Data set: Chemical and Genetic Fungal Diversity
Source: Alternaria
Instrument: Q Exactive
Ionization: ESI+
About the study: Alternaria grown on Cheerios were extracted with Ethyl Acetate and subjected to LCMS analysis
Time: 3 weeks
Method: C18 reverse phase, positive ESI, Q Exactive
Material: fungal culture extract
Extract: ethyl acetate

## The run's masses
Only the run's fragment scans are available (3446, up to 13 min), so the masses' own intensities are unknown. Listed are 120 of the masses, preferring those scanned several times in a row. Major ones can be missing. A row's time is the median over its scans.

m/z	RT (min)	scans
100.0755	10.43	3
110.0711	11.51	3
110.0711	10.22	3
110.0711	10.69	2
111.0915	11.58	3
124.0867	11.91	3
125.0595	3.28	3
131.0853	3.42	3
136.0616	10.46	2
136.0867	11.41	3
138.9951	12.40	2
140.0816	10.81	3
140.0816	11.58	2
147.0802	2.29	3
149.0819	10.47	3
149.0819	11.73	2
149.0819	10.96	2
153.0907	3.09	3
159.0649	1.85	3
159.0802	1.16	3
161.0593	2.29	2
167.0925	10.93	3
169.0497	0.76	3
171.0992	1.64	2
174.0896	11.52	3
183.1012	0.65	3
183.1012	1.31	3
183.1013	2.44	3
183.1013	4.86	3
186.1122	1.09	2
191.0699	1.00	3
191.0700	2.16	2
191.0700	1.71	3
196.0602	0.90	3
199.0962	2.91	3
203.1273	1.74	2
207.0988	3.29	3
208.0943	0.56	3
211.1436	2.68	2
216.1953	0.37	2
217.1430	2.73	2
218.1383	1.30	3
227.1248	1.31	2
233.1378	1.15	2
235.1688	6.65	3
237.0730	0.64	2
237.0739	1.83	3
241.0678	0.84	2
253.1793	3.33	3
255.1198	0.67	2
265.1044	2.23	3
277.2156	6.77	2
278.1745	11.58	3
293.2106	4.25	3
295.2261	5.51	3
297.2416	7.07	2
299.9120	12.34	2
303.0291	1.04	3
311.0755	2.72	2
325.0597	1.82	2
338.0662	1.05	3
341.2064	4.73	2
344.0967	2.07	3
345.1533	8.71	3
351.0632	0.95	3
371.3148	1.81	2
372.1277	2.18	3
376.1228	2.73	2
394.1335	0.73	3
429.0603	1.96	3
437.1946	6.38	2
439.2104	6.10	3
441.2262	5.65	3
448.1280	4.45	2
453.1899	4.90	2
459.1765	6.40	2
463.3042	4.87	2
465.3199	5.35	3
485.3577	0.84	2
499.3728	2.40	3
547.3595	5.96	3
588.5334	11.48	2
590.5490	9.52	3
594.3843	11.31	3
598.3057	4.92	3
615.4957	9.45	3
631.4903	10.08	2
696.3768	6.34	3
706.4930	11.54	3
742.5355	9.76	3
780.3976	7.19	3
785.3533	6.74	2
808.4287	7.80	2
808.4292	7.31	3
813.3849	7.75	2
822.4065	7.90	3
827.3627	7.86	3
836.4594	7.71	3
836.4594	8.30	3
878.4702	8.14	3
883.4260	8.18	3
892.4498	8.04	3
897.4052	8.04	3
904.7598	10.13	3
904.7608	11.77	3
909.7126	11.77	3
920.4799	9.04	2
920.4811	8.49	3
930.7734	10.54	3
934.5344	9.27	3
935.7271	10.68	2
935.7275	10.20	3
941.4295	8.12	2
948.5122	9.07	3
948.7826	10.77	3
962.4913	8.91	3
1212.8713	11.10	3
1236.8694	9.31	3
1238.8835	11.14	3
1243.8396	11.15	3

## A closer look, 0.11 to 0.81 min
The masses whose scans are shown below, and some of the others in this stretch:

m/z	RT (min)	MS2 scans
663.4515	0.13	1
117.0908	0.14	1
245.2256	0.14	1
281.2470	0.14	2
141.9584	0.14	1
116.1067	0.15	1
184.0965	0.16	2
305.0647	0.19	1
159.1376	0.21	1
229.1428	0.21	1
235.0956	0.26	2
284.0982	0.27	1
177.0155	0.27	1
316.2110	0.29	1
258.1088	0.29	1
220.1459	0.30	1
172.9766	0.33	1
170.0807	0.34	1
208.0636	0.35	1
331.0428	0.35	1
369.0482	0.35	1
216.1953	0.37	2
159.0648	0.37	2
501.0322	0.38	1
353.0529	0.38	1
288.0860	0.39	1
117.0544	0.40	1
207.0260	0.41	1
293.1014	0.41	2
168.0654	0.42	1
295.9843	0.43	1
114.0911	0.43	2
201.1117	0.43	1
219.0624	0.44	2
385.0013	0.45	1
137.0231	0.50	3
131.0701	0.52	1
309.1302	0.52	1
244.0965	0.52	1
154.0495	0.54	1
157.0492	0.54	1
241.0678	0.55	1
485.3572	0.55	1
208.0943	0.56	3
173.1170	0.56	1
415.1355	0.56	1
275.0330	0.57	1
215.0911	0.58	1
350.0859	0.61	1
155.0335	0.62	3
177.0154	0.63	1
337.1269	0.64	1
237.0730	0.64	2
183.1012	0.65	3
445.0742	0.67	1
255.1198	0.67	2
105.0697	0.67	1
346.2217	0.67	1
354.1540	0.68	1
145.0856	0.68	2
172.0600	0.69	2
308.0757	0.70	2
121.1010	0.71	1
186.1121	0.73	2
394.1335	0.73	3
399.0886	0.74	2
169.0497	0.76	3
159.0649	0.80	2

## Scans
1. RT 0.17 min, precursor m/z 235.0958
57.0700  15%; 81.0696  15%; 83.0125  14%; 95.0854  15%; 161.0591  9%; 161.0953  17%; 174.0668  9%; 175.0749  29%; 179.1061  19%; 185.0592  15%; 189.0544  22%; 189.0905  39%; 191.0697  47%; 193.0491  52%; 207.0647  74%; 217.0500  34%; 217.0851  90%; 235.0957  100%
The ion is C13H15O4+. (p = 1.00)

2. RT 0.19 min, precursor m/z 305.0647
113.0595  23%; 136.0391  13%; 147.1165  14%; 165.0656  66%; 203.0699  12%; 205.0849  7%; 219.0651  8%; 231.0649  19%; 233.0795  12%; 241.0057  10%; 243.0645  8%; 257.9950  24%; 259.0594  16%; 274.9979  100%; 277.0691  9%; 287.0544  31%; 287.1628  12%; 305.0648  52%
Losses from the precursor: H2O to 287.0544, CH2O2 to 259.0594, C2H2O3 to 231.0649. Likely formula C15H12O7 ([M+H]+, ion C15H13O7+). Much of the strong signal is not assigned to this ion.

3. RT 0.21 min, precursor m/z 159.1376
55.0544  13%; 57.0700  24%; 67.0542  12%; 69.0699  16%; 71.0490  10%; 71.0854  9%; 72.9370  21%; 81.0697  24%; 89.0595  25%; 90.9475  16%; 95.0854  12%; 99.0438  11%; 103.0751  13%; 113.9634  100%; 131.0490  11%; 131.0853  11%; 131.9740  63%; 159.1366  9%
Losses from the precursor: C4H8 to 103.0751. Likely formula C9H18O2 ([M+H]+, ion C9H19O2+). Much of the strong signal is not assigned to this ion.

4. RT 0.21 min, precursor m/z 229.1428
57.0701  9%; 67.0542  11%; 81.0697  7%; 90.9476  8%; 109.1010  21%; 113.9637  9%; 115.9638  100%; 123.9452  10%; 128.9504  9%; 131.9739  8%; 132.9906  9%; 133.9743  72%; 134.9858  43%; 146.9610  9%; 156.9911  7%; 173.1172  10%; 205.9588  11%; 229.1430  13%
Tentative composition C12H21O4+. This scan alone may not settle the call. Much of the strong signal is not assigned to this ion.

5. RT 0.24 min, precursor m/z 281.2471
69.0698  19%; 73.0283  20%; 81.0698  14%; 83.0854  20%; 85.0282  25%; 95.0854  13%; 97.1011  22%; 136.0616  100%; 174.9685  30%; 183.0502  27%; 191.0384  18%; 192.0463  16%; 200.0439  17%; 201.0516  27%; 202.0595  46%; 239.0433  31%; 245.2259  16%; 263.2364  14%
Losses from the precursor: H2O to 263.2364, 2 H2O to 245.2259. Tentative composition C18H33O2+. Much of the strong signal is not assigned to this ion.

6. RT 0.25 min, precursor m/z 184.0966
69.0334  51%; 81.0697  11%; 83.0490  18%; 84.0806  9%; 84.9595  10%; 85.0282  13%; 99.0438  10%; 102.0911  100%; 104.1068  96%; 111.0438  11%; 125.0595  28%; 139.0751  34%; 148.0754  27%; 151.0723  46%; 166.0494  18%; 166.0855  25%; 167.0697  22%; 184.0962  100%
Tentative composition C9H14NO3+. (p = 0.78)

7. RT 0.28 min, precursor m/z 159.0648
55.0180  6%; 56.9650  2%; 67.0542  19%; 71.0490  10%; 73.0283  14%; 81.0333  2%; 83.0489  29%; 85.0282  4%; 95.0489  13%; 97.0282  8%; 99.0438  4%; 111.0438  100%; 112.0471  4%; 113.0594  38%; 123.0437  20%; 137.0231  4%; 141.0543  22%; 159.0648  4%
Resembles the [M+H-H2O]+ spectrum of Quinic acid (O=C(O)C1(O)CC(O)C(O)C(O)C1, m/z 175.0601); the precursor differs by -O. That gives C7H11O4+. The link is tentative.

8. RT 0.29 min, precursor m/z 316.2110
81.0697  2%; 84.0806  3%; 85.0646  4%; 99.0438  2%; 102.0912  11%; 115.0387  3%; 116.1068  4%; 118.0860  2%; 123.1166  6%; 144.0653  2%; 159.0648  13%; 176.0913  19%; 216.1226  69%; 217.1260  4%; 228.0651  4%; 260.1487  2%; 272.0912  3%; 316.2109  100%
Tentatively COC(=O)CCC(=O)OCCN1C(C)(C)CC(O)CC1(C)C (C16H29NO5, [M+H]+). (p = 0.65).
Possible structures for C16H29NO5 [M+H]+ (probability):
65% COC(=O)CCC(=O)OCCN1C(C)(C)CC(O)CC1(C)C
6% C=C(CC(=O)OC)OOCCN1C(C)(C)CC(O)CC1(C)C
3% COC(=O)CCC(=O)OCCN1C(C)(C)CCC(O)C1(C)C
26% not listed

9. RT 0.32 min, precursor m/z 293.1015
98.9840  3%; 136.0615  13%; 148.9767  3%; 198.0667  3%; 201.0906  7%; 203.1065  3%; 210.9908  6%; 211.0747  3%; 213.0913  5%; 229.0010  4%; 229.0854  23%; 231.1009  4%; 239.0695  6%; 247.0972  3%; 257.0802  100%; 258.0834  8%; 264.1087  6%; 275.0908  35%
C15H16O6, [M+H]+: Altenuene or an isomer (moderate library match). COc1cc(O)c2c(c1)C1=CC(O)C(O)CC1(C)OC2=O

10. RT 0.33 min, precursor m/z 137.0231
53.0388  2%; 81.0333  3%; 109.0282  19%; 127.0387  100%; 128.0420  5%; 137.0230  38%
Losses from the precursor: CO to 109.0282. The ion is C7H5O3+.

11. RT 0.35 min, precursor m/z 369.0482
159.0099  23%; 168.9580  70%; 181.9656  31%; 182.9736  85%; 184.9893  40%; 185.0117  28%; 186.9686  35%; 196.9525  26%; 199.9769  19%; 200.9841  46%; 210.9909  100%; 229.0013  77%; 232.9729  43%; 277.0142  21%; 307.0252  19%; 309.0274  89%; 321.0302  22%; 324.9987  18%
Losses from the precursor: C2H4O2 to 309.0274.

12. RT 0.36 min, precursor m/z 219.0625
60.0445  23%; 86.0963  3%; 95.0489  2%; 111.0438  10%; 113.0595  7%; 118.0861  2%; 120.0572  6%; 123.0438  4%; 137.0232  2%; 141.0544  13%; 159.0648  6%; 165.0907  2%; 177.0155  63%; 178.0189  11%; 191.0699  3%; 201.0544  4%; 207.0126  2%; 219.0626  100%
Losses from the precursor: C3H6 to 177.0155. Likely formula C10H12O4 ([M+Na]+, ion C10H12NaO4+). This scan alone may not settle the call. (p = 0.74)

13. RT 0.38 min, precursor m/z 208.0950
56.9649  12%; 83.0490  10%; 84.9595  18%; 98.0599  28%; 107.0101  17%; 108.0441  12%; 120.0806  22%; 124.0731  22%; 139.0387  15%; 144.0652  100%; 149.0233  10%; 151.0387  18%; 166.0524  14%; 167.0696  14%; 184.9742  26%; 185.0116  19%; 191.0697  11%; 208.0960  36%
Losses from the precursor: NH3 to 191.0697. Low-mass fragments fit 144.0652 C6H10NO3+, 139.0387 C7H7O3+, 120.0806 C8H10N+, 108.0441 C6H6NO+, 98.0599 C5H8NO+.

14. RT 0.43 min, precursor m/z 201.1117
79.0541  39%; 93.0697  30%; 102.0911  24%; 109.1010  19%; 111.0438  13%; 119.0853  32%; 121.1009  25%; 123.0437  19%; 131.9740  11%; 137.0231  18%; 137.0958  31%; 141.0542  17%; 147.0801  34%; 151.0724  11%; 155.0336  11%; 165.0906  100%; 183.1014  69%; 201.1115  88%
The ion is C10H17O4+. (p = 1.00)

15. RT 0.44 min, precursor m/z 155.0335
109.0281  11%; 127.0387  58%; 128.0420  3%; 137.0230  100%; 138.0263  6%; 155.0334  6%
Likely formula C7H6O4 ([M+H]+, ion C7H7O4+). (p = 0.99).
Possible structures for C7H6O4 [M+H]+ (probability):
13% Xylaric acid, O=C(O)Cc1coccc1=O
87% not listed

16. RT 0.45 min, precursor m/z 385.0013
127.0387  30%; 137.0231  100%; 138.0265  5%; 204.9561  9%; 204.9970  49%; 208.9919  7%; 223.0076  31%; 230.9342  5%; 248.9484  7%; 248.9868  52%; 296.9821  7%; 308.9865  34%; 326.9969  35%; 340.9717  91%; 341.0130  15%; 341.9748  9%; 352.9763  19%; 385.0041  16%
Losses from the precursor: CH4O to 352.9763. Low-mass fragments fit 127.0387 C6H7O3+.

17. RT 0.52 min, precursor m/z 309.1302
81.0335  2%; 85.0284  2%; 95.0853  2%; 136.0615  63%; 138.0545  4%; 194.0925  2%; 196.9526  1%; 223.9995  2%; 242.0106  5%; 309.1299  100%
Likely formula C12H16N6O4 ([M+H]+, ion C12H17N6O4+). (p = 0.78).
Possible structures for C12H16N6O4 [M+H]+ (probability):
27% NECA, CCNC(=O)C1OC(n2cnc3c(N)ncnc32)C(O)C1O
3% CC(=N)OCC1OC(n2cnc3c(N)ncnc32)C(O)C1O (in silico)
70% not listed

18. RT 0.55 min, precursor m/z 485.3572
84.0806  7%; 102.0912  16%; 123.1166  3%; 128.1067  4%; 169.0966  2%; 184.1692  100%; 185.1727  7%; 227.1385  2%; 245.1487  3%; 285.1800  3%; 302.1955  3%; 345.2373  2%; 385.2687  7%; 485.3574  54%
Tentative composition C26H49N2O6+. (p = 0.50).
Possible structures for C26H48N2O6 [M+H]+ (probability):
16% CC1(C)CC(O)CC(C)(C)N1CCOC(=O)CCC(=O)OCCN1C(C)(C)CC(O)CC1(C)C (in silico)
84% not listed

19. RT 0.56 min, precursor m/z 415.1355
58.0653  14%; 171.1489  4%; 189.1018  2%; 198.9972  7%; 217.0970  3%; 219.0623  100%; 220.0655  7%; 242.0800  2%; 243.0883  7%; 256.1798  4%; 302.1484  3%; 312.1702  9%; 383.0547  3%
The ion is C20H24NaO8+. (p = 0.93)

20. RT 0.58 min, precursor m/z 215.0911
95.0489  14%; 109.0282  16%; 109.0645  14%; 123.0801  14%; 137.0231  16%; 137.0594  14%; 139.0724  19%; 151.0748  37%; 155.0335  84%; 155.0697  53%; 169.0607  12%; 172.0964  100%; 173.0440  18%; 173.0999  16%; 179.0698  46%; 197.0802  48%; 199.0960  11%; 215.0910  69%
Losses from the precursor: H2O to 197.0802, 2 H2O to 179.0698, C2H4O2 to 155.0697, CH2O2 + H2O to 151.0748. Likely formula C10H14O5 ([M+H]+, ion C10H15O5+). (p = 0.90)

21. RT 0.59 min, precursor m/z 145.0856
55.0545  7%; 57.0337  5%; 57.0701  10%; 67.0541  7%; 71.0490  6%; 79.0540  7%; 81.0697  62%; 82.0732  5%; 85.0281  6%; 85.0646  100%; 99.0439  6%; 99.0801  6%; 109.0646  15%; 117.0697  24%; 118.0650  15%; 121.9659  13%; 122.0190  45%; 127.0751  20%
Likely formula C7H12O3 ([M+H]+, ion C7H13O3+). (p = 0.94)

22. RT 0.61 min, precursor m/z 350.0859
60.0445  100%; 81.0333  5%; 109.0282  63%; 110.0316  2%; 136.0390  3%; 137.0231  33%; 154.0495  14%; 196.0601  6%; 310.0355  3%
Tentative composition C16H16NO8+. (p = 0.51)

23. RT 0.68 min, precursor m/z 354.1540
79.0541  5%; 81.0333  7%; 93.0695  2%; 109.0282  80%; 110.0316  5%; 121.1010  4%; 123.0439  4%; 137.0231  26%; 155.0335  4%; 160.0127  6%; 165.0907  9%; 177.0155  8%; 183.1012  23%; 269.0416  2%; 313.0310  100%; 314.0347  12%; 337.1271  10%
Losses from the precursor: NH3 to 337.1271. Likely formula C17H20O7 ([M+NH4]+, ion C17H24NO7+). (p = 0.98)

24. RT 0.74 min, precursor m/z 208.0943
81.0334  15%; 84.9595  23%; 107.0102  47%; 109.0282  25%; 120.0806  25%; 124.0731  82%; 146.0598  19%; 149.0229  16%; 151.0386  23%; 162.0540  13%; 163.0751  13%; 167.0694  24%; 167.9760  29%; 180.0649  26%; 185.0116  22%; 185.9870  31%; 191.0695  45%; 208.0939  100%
The ion is C9H15NNaO3+. Another ion of the same compound would help confirm this.

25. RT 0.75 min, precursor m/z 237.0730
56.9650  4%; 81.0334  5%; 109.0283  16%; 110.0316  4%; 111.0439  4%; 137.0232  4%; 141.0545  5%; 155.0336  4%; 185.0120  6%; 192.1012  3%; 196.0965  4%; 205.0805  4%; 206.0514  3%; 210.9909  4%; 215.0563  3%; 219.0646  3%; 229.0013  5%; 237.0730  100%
Tentative composition C10H14NaO5+. This scan alone may not settle the call.

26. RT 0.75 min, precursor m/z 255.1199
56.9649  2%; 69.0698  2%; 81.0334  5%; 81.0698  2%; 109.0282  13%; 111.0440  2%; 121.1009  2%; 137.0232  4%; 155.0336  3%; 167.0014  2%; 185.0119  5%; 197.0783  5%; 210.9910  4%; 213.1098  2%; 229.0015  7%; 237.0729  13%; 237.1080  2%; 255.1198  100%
Losses from the precursor: C2H2O to 213.1098. Tentative composition C11H20NaO5+. Another ion of the same compound would help confirm this.

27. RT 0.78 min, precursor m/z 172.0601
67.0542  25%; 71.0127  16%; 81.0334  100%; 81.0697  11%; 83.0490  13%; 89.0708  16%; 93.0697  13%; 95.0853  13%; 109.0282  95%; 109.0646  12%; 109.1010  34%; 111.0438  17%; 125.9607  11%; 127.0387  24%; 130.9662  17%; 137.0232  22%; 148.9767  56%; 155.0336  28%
Losses from the precursor: NH3 to 155.0336, H2O + NH3 to 137.0232, CH3NO to 127.0387. Likely formula C7H6O4 ([M+NH4]+, ion C7H10NO4+). (p = 0.78)

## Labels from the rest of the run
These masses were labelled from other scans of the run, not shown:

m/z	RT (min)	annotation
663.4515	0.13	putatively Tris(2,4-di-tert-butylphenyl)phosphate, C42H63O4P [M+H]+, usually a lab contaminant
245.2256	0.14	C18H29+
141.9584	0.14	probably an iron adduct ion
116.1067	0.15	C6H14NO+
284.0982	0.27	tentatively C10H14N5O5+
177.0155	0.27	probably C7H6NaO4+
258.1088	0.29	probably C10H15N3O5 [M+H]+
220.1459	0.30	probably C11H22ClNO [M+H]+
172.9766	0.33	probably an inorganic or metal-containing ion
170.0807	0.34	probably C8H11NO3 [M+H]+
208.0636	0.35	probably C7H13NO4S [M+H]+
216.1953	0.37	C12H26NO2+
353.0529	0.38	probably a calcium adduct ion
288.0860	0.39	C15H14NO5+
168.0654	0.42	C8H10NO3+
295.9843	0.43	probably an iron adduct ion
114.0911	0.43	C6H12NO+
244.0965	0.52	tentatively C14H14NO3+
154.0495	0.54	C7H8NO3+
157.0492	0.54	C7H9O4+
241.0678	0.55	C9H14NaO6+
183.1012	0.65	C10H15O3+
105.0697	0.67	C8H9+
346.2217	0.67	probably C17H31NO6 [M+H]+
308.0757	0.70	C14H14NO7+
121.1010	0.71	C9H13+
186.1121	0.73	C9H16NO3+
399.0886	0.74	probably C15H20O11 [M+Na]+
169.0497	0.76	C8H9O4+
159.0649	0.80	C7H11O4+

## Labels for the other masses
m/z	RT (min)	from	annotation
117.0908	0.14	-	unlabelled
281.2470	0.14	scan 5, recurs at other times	tentatively C18H33O2+ (the spectrum may be mixed) (perhaps background, or a peak's tail)
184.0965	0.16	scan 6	tentatively C9H14NO3+
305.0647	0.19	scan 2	probably C15H12O7 [M+H]+ (the spectrum may be mixed)
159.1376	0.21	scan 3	probably C9H18O2 [M+H]+ (the spectrum may be mixed)
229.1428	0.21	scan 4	tentatively C12H21O4+ (the spectrum may be mixed)
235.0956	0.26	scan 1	C13H15O4+
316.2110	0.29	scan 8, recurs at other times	tentatively COC(=O)CCC(=O)OCCN1C(C)(C)CC(O)CC1(C)C, C16H29NO5 [M+H]+, usually a lab contaminant (perhaps background, or a peak's tail)
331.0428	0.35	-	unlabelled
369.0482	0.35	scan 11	unlabelled
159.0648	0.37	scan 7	C7H11O4+
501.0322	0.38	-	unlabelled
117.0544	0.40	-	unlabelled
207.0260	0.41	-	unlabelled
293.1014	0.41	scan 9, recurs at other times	tentatively Altenuene or an isomer, C15H16O6 [M+H]+ (perhaps background, or a peak's tail)
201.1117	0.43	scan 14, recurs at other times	C10H17O4+ (perhaps background, or a peak's tail)
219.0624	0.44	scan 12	probably C10H12O4 [M+Na]+
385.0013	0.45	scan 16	unlabelled
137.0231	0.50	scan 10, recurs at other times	probably C7H5O3+ (perhaps background, or a peak's tail)
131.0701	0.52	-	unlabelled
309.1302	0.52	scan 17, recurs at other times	probably C12H16N6O4 [M+H]+ (perhaps background, or a peak's tail)
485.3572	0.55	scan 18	tentatively C26H49N2O6+
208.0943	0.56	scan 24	probably C9H15NNaO3+
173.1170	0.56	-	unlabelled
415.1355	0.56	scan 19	C20H24NaO8+
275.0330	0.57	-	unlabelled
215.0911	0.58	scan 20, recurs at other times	probably C10H14O5 [M+H]+ (perhaps background, or a peak's tail)
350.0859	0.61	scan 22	tentatively C16H16NO8+
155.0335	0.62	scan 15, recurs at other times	probably C7H6O4 [M+H]+ (perhaps background, or a peak's tail)
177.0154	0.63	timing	probably [M+Na]+ of the molecule that gives 172.0600 (C7H6O4)
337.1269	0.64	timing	probably [M+H]+ of the molecule that gives 354.1540 (C17H20O7)
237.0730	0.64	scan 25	tentatively C10H14NaO5+
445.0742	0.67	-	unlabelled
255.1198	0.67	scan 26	tentatively C11H20NaO5+
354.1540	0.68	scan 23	probably C17H20O7 [M+NH4]+
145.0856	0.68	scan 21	probably C7H12O3 [M+H]+
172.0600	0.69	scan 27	probably C7H6O4 [M+NH4]+
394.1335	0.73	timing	probably [M+NH4]+ of the molecule that gives 399.0886 (C15H20O11)

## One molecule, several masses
- At 0.68 min, 2 masses probably come from one molecule, C17H20O7: 354.1540 [M+NH4]+ and 337.1269 [M+H]+.
- At 0.69 min, 2 masses probably come from one molecule, C7H6O4: 172.0600 [M+NH4]+ and 177.0154 [M+Na]+.
- At 0.74 min, 2 masses probably come from one molecule, C15H20O11: 399.0886 [M+Na]+ and 394.1335 [M+NH4]+.